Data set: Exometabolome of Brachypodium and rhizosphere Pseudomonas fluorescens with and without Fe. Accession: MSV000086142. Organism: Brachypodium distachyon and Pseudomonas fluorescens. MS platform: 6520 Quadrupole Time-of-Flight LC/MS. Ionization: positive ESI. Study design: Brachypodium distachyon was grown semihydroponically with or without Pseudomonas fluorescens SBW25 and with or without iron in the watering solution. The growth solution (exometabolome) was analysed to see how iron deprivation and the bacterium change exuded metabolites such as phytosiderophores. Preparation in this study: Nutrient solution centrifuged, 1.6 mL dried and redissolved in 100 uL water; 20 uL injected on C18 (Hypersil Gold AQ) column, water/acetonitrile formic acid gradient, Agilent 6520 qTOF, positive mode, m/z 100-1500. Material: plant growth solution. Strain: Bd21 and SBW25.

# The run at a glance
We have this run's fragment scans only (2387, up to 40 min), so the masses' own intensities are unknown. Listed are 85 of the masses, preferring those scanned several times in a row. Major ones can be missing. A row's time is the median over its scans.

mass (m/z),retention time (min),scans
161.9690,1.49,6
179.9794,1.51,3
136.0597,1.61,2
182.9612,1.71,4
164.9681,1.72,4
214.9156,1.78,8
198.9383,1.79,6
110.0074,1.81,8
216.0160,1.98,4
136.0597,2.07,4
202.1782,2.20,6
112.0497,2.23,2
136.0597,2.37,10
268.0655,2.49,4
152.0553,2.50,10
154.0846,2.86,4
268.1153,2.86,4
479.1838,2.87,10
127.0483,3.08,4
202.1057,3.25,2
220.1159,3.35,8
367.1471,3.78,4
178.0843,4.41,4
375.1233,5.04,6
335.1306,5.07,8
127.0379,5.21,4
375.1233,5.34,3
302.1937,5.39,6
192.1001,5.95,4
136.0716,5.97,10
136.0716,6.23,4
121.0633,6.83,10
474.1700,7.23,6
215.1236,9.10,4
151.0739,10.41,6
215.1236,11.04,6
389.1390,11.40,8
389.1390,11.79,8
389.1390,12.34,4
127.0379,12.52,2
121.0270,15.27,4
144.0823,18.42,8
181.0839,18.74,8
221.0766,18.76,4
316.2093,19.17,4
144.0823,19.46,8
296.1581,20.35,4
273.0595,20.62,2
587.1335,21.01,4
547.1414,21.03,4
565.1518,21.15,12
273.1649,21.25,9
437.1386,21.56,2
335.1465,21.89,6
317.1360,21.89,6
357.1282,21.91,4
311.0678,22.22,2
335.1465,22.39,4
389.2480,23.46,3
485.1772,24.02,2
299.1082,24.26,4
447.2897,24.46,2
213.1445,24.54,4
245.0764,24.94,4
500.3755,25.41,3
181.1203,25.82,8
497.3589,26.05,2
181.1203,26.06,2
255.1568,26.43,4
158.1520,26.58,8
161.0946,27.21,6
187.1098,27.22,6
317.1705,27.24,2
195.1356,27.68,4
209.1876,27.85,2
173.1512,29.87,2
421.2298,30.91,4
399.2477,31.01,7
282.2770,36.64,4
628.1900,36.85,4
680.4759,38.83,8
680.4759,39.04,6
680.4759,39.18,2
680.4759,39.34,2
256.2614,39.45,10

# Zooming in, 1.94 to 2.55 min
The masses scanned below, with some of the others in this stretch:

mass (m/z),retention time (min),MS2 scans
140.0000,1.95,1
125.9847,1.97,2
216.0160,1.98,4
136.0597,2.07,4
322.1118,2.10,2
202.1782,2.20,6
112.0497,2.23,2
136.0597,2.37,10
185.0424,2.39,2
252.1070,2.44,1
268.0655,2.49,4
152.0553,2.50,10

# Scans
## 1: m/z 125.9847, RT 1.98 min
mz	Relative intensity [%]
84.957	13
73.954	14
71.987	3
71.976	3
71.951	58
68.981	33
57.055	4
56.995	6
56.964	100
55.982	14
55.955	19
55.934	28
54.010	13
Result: Reads as inorganic or metal-containing ion. Confidence 0.80.

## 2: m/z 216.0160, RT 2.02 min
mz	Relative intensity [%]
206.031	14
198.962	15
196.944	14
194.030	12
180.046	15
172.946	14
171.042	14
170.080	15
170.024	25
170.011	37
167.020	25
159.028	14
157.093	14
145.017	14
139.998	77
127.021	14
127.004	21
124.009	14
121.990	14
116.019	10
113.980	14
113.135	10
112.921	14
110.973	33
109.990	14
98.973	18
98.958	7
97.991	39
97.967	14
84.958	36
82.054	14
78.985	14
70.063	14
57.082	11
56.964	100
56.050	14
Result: Mass differences fit CH2O2 to 170.011. By mass alone: 56.050 C3H6N+.

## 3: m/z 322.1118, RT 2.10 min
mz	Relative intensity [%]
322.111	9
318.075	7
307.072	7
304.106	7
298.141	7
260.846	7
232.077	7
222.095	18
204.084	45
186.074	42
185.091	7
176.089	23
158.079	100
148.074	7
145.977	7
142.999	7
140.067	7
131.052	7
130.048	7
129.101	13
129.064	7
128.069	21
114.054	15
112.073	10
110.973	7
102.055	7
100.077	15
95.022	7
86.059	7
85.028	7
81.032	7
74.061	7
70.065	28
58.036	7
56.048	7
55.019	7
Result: Likely formula C12H19NO9 ([M+H]+, ion C12H20NO9+). Confidence 0.95. Class: Carboxylic acids and derivatives.
Fragment ions: 322.111 precursor | 222.095 C8H16NO6+ | 204.084 C8H14NO5+ | 186.074 C8H12NO4+ | 176.089 C7H14NO4+ | 158.079 C7H12NO3+ | 148.074 C9H10NO+ | 130.048 C5H8NO3+ | 128.069 C6H10NO2+ | 114.054 C5H8NO2+ | 102.055 C4H8NO2+ | 86.059 C4H8NO+ | 85.028 C4H5O2+ | 81.032 C5H5O+ | 70.065 C4H8N+ | 56.048 C3H6N+
Structure candidates for C12H19NO9 [M+H]+, most likely first: O=C(O)CCC(=O)OCCC(NCCC(O)C(=O)O)C(=O)O (in silico), p=8% | CC(O)C(NC(CCOC(=O)CCC(=O)O)C(=O)O)C(=O)O (in silico), p=7% | something else, p=85%

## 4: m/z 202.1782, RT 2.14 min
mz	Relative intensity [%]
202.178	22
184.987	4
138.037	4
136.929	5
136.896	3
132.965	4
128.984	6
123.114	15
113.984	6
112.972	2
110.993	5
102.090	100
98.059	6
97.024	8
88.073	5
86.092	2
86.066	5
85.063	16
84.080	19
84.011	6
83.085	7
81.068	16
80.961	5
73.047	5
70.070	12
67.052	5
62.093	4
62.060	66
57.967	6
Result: C11H23NO2, seen as [M+H]+; assigned to 4-Hydroxy-1-(2-hydroxyethyl)-2,2,6,6-tetramethylpiperidine, CC1(C)CC(O)CC(C)(C)N1CCO. Confidence 1.00.
Fragment ions: 202.178 precursor | 102.090 C5H12NO+ | 98.059 C5H8NO+ | 85.063 C5H9O+ | 84.080 C5H10N+ tetrahydropyridinium (piperidine type) | 83.085 C6H11+ | 81.068 C6H9+ | 62.060 C2H8NO+
Structure candidates for C11H23NO2 [M+H]+, most likely first: 4-Hydroxy-1-(2-hydroxyethyl)-2,2,6,6-tetramethylpiperidine, CC1(C)CC(O)CC(C)(C)N1CCO, p=100% | something else, p=0%

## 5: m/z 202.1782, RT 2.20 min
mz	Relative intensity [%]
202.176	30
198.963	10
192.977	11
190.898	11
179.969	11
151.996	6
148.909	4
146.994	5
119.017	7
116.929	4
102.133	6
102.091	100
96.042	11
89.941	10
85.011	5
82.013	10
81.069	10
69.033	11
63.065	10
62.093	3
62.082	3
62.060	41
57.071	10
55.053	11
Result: Likely 4-Hydroxy-1-(2-hydroxyethyl)-2,2,6,6-tetramethylpiperidine, CC1(C)CC(O)CC(C)(C)N1CCO (C11H23NO2, [M+H]+). Confidence 0.83.
Fragment ions: 202.176 precursor | 102.091 C5H12NO+ | 81.069 C6H9+ | 69.033 C4H5O+ | 62.060 C2H8NO+ | 55.053 C4H7+
Structure candidates for C11H23NO2 [M+H]+, most likely first: 4-Hydroxy-1-(2-hydroxyethyl)-2,2,6,6-tetramethylpiperidine, CC1(C)CC(O)CC(C)(C)N1CCO, p=83% | something else, p=17%

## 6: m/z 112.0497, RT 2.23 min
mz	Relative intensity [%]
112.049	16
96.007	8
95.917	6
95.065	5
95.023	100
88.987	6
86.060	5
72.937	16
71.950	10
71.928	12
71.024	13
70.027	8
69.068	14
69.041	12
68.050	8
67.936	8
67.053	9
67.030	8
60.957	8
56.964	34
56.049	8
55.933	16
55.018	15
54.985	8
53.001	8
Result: Likely formula C4H5N3O ([M+H]+, ion C4H6N3O+). Confidence 0.99.
Fragment ions: 112.049 precursor | 95.023 C4H3N2O+ (loss of NH3) | 71.024 C2H3N2O+ (loss of C2H3N) | 56.049 C3H6N+ (loss of CN2O) | 55.018 C3H3O+ (loss of CH3N3) | 53.001 C3HO+ (loss of CH5N3)
Structure candidates for C4H5N3O [M+H]+, most likely first: Cytosine, N=c1ccnc(O)[nH]1, p=6% | 2-Amino-5-hydroxypyrimidine, Nc1ncc(O)cn1, p=5% | Imexon, NC1=NC(=O)N2CC12, p=3% | something else, p=86%

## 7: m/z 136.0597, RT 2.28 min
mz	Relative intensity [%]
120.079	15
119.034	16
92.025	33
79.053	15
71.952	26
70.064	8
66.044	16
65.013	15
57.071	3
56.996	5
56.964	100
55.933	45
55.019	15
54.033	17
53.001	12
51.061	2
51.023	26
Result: Ion formula probably C4H10NO4+. Some main peaks are unassigned, so the spectrum may be mixed.

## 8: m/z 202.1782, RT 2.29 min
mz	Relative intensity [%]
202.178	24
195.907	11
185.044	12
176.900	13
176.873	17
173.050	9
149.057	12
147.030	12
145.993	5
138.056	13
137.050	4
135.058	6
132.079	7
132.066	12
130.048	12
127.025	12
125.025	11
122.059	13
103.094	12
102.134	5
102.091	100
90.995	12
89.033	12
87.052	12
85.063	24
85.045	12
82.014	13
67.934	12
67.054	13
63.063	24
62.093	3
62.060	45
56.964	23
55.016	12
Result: [M+H]+ of C11H23NO2; a weak lead is 4-Hydroxy-1-(2-hydroxyethyl)-2,2,6,6-tetramethylpiperidine, CC1(C)CC(O)CC(C)(C)N1CCO or something close to it. Some main peaks are unassigned, so the spectrum may be mixed.

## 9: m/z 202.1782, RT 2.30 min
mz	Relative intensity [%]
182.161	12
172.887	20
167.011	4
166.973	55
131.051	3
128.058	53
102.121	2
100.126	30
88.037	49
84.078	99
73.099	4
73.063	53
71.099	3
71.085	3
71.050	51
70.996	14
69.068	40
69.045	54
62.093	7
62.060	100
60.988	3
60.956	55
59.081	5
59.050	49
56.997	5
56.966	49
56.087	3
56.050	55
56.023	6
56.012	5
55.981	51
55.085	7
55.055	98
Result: Likely formula C11H23NO2 ([M+H]+, ion C11H24NO2+). Some main peaks are unassigned, so the spectrum may be mixed.

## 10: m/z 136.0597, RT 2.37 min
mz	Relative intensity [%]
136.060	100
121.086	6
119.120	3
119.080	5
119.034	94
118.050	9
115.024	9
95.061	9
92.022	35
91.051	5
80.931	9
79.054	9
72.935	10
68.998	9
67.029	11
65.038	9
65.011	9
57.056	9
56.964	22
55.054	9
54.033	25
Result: Ion formula probably C4H10NO4+. Confidence 0.68.
Fragment ions: 136.060 precursor | 119.034 C4H7O4+ (loss of NH3) | 118.050 C4H8NO3+ (loss of H2O) | 54.033 C3H4N+

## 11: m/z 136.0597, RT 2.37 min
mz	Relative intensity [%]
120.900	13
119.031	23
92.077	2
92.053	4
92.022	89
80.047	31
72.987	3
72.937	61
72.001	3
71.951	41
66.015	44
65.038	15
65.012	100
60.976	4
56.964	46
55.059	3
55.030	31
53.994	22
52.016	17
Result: Ion formula probably C4H10NO4+. This scan alone may not settle the call. Some main peaks are unassigned, so the spectrum may be mixed.

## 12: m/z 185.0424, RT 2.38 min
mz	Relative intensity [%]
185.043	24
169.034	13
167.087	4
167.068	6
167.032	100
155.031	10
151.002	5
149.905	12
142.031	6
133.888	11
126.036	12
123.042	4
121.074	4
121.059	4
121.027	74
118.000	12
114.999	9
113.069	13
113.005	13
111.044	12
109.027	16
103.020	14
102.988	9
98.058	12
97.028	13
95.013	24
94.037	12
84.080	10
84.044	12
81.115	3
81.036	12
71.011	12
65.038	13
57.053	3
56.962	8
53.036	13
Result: Mass differences fit H2O to 167.032, CH2O to 155.031, CH2O2 + H2O to 121.027. By mass alone: 111.044 C6H7O2+, 71.011 C3H3O2+, 65.038 C5H5+.

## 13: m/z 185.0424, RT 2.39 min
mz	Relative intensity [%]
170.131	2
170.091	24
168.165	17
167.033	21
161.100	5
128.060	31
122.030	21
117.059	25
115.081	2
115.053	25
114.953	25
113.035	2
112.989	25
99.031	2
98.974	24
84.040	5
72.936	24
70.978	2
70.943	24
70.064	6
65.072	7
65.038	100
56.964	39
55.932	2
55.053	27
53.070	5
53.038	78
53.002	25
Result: Likely formula C8H8O5 ([M+H]+, ion C8H9O5+). Some main peaks are unassigned, so the spectrum may be mixed.

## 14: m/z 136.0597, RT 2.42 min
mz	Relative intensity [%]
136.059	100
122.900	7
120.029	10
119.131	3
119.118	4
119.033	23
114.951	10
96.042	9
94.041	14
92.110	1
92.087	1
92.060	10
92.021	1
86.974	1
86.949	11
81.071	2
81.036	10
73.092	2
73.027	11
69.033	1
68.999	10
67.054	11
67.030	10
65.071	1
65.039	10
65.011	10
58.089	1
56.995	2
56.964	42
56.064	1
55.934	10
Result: Ion formula probably C4H10NO4+.

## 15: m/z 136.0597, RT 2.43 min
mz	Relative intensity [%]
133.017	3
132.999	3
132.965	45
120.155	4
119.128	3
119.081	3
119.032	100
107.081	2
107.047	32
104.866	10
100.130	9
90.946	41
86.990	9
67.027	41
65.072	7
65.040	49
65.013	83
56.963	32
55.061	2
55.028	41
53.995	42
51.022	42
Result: Ion formula probably C4H10NO4+. Some main peaks are unassigned, so the spectrum may be mixed.

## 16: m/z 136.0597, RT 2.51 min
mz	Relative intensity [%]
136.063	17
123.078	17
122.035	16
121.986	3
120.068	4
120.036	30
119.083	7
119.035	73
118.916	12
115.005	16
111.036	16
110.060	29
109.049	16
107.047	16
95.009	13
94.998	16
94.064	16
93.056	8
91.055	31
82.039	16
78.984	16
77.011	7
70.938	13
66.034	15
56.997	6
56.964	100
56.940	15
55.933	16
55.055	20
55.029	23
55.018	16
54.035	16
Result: Ion formula probably C4H10NO4+. Some main peaks are unassigned, so the spectrum may be mixed.

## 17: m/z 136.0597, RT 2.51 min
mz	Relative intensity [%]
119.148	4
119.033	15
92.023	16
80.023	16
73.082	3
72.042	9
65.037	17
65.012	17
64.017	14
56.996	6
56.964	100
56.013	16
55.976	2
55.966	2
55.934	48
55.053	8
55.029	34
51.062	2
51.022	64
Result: Ion formula probably C4H10NO4+. This scan alone may not settle the call. Some main peaks are unassigned, so the spectrum may be mixed.

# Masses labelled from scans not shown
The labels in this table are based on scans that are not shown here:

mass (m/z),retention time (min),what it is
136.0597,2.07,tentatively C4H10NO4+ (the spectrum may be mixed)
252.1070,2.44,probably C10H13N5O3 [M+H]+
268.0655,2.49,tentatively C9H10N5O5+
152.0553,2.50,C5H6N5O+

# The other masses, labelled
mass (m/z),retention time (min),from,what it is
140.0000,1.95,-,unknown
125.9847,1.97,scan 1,probably an inorganic or metal-containing ion
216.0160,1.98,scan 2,unknown
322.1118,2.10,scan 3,probably C12H19NO9 [M+H]+
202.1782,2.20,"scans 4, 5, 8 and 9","4-Hydroxy-1-(2-hydroxyethyl)-2,2,6,6-tetramethylpiperidine, C11H23NO2 [M+H]+, usually a lab contaminant"
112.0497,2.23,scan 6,probably C4H5N3O [M+H]+
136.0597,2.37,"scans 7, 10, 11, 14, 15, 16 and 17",tentatively C4H10NO4+ (the spectrum may be mixed)
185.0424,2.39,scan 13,probably C8H8O5 [M+H]+ (the spectrum may be mixed)